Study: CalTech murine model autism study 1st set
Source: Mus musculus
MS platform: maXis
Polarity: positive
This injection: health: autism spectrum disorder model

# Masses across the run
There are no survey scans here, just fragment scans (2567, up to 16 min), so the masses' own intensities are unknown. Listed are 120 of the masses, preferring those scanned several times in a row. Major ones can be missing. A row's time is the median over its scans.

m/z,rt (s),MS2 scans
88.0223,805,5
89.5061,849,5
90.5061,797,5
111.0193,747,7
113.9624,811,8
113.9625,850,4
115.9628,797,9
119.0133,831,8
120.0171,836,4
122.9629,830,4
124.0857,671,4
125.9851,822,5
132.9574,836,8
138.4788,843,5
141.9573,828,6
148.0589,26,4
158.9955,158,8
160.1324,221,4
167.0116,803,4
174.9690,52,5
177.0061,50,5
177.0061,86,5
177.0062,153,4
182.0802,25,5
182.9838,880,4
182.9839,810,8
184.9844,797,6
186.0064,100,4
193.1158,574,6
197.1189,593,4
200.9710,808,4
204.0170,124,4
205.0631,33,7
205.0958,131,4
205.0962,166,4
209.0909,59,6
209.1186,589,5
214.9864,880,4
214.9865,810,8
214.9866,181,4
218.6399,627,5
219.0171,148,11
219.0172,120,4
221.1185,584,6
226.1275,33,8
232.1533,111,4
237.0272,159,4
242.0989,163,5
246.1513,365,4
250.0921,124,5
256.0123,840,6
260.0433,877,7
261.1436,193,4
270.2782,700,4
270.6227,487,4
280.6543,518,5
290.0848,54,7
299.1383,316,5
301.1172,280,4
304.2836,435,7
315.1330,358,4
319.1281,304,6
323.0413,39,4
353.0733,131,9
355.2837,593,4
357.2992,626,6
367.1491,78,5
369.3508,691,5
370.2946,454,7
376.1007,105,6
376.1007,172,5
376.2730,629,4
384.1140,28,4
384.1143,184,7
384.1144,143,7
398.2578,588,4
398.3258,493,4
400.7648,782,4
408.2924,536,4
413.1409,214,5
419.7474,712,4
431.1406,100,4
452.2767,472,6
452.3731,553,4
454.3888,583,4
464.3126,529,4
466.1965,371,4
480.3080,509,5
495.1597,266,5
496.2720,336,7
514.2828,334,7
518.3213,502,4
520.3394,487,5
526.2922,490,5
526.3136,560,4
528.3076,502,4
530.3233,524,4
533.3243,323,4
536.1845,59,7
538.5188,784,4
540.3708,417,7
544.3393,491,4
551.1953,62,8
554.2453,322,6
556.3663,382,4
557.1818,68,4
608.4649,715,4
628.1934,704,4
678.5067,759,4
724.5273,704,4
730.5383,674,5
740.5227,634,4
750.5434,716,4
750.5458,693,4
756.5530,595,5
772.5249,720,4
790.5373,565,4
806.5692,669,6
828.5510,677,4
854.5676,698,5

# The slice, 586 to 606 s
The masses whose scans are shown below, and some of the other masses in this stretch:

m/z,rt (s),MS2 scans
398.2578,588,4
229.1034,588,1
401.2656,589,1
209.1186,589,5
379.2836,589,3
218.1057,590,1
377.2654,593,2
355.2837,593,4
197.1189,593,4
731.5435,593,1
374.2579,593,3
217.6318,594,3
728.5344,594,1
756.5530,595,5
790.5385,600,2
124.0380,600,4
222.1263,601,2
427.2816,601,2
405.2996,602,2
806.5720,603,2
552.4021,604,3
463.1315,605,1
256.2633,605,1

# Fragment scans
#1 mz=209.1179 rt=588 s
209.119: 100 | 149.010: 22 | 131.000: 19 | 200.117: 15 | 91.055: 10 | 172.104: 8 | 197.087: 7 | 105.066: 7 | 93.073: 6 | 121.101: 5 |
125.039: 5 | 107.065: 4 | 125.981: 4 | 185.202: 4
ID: Fragments with one fitting formula: 121.101 C9H13+, 91.055 C7H7+.

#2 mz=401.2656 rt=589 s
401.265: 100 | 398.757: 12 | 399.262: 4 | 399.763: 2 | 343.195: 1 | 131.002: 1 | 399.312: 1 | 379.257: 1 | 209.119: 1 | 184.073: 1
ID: Composition C23H38NaO4+; not identified further. This ion alone may not settle the call.

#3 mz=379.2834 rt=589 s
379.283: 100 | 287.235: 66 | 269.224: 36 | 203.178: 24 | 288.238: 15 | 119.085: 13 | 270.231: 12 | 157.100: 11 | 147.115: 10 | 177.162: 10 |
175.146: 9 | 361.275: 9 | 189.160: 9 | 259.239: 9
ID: Ion C23H39O4+, likely [M+H]+ of C23H38O4; structure open.
Assigned peaks: 379.283: precursor | 287.235: C20H31O+ loss of C3H8O3 | 270.231: C20H30+• | 269.224: C20H29+ | 259.239: C19H31+ | 203.178: C15H23+ | 177.162: C13H21+ | 175.146: C13H19+ | 157.100: C12H13+ | 119.085: C9H11+

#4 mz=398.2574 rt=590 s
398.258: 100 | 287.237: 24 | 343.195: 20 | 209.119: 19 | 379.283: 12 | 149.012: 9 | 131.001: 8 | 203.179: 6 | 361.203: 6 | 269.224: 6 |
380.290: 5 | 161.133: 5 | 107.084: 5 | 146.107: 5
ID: Fragments with one fitting formula: 107.084 C8H11+.

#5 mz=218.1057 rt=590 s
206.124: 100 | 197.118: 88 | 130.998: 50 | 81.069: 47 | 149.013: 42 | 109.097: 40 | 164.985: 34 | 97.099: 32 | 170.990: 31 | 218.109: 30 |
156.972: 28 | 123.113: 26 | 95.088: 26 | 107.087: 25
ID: Unassigned.

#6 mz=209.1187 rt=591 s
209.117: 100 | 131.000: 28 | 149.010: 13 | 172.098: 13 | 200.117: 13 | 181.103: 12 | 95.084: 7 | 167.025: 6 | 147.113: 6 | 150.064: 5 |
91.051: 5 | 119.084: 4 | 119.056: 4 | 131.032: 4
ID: No confident match or formula.

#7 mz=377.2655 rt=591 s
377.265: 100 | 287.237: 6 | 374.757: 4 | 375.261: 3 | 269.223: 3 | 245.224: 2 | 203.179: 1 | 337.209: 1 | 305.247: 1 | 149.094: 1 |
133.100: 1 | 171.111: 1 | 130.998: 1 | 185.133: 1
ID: Ion formula probably C21H38NaO4+.

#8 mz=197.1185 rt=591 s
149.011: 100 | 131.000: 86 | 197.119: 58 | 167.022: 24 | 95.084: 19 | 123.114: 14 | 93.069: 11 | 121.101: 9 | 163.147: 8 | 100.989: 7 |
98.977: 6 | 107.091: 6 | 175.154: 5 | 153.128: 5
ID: Fragments with one fitting formula: 121.101 C9H13+, 93.069 C7H9+.

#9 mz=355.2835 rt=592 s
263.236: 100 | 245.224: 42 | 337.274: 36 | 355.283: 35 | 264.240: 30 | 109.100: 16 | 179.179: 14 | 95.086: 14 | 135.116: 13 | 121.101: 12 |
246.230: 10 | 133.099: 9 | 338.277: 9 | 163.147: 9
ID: MG 18:2, C21H38O4, [M+H]+ (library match). Double-bond position and branching are not determined.
Assigned peaks: 355.283: precursor | 263.236: C18H31O+ loss of C3H8O3 | 245.224: C18H29+ | 179.179: C13H23+ | 163.147: C12H19+ | 135.116: C10H15+ | 121.101: C9H13+ | 109.100: C8H13+ | 95.086: C7H11+

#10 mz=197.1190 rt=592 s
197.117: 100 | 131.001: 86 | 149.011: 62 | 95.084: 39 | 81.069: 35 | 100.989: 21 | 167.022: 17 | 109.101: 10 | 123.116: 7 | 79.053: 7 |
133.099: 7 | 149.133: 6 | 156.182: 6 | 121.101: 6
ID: Fragments with one fitting formula: 109.101 C8H13+.

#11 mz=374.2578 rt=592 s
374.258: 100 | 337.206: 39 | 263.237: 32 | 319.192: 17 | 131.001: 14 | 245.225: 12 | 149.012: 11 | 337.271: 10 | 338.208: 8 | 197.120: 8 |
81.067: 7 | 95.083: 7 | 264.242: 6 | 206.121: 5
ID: Not annotated.

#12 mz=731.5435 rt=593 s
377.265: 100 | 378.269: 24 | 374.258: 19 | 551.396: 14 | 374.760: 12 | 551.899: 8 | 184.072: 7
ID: Appears at about the same time as scan 9, and together they fit one molecule, C21H38O4, as [M+H]+ there and [2M+Na]+ here. The ion is then C42H76NaO8+.

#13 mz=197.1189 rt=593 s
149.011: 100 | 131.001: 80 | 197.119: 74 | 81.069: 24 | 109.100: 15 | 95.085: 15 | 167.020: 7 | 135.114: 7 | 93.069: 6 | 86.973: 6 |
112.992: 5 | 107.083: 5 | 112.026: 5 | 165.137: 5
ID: Unassigned.

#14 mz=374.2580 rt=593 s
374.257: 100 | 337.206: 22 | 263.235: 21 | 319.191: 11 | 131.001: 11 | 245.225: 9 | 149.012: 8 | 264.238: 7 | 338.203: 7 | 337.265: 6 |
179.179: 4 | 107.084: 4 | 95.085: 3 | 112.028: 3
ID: Fragments with one fitting formula: 95.085 C7H11+.

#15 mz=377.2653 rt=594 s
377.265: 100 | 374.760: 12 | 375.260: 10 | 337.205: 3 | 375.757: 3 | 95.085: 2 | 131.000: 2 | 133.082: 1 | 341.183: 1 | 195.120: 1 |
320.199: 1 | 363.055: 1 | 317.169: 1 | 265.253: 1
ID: Appears at about the same time as scan 9, and the two masses fit one molecule, C21H38O4, as [M+H]+ there and [M+Na]+ here. The ion is then C21H38NaO4+.

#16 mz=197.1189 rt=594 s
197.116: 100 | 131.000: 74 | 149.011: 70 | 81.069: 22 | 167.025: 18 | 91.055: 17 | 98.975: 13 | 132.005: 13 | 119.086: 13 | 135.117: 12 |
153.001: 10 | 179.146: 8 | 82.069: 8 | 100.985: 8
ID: Fragments with one fitting formula: 135.117 C10H15+.

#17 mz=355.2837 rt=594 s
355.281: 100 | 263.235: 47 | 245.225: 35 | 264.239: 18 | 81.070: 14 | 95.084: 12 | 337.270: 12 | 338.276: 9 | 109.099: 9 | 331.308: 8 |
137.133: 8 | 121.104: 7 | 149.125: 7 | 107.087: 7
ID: Likely the lipid MG 18:2 (C21H38O4, [M+H]+).
Assigned peaks: 355.281: precursor | 337.270: C21H37O3+ loss of H2O | 263.235: C18H31O+ loss of C3H8O3 | 245.225: C18H29+ | 95.084: C7H11+ | 81.070: C6H9+

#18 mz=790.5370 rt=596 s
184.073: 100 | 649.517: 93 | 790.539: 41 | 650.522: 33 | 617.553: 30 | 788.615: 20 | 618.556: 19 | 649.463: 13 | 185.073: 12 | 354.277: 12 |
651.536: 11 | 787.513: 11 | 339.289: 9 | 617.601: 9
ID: Composition C45H77NO8P+; not identified further. Class: Glycerophospholipids.
Assigned peaks: 790.539: precursor | 649.517: C43H69O4+ | 618.556: C43H72NO+ | 339.289: C21H39O3+ | 184.073: C5H15NO4P+

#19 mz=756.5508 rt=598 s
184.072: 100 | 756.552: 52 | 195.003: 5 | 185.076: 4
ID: Lipid: PC 34:3 (C42H78NO8P, [M+H]+).
Assigned peaks: 756.552: precursor | 195.003: C5H8O6P+ | 184.072: C5H15NO4P+

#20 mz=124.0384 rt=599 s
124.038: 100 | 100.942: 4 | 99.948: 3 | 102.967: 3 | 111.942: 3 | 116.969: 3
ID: Composition C6H6NO2+; not identified further. A better scan would help confirm this.

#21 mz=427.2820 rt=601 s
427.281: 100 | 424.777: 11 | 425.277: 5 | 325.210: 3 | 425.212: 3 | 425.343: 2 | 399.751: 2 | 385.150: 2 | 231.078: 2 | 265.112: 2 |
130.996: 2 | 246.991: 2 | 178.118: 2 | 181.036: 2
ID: Ion formula probably C25H40NaO4+. This ion alone may not settle the call.

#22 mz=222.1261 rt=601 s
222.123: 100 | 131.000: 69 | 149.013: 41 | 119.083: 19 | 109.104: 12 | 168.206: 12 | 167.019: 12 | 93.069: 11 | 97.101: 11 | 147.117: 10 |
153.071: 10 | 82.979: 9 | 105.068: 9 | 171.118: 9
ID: Fragments with one fitting formula: 147.117 C11H15+, 97.101 C7H13+, 93.069 C7H9+.

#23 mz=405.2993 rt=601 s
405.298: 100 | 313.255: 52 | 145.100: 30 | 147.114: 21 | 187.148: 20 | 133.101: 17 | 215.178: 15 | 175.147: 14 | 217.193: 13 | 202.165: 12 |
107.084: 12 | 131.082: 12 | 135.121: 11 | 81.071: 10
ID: Composition C25H41O4+; not identified further.

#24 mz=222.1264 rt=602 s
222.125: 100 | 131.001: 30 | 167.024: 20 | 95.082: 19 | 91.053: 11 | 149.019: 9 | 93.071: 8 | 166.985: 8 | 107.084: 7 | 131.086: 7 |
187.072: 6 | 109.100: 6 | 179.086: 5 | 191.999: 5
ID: Fragments with one fitting formula: 131.086 C10H11+, 91.053 C7H7+.

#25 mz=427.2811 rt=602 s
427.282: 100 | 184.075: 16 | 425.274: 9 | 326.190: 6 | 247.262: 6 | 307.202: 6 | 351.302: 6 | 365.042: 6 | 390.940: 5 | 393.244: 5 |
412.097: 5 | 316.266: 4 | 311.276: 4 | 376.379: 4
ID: No annotation.

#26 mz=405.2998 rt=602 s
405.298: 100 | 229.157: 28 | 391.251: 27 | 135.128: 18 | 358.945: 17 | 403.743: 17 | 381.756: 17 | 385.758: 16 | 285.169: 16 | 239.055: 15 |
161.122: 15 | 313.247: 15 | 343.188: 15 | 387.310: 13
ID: Ion formula probably C25H41O4+. A better scan would help confirm this. Much of the strong signal is not assigned to this ion.

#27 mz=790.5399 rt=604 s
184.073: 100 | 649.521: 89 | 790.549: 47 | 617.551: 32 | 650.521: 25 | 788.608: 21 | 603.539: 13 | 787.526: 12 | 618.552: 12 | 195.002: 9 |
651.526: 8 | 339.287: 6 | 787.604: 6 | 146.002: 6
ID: Ion formula probably C45H77NO8P+.

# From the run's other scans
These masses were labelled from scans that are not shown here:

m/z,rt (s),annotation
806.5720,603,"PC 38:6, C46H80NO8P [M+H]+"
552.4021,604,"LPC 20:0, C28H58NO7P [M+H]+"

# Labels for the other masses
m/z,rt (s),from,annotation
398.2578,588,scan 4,unassigned
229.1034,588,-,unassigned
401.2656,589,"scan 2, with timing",probably [M+Na]+ of the molecule that gives 379.2836 (C23H38O4)
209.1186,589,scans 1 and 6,unassigned
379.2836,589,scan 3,probably C23H38O4 [M+H]+
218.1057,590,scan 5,unassigned
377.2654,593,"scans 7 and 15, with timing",probably [M+Na]+ of the molecule that gives 355.2837 (putatively MG 18:2)
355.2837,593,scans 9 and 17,"putatively MG 18:2, C21H38O4 [M+H]+"
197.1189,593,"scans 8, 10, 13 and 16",unassigned
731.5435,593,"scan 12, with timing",probably [2M+Na]+ of the molecule that gives 355.2837 (putatively MG 18:2)
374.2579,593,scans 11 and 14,unassigned
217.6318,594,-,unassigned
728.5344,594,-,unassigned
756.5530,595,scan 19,"PC 34:3, C42H78NO8P [M+H]+"
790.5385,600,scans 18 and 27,C45H77NO8P+
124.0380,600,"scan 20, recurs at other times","probably C6H6NO2+ (perhaps background, or a peak's tail)"
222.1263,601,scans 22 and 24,unassigned
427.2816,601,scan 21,tentatively C25H40NaO4+
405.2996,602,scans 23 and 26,probably C25H41O4+
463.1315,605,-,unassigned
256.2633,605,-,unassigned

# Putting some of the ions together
- At 589 s, 2 masses probably come from one molecule, C23H38O4: 379.2836 [M+H]+ and 401.2656 [M+Na]+.
- At 593 s, 3 masses probably come from one molecule, putatively MG 18:2 (C21H38O4): 355.2837 [M+H]+, 377.2654 [M+Na]+ and 731.5435 [2M+Na]+.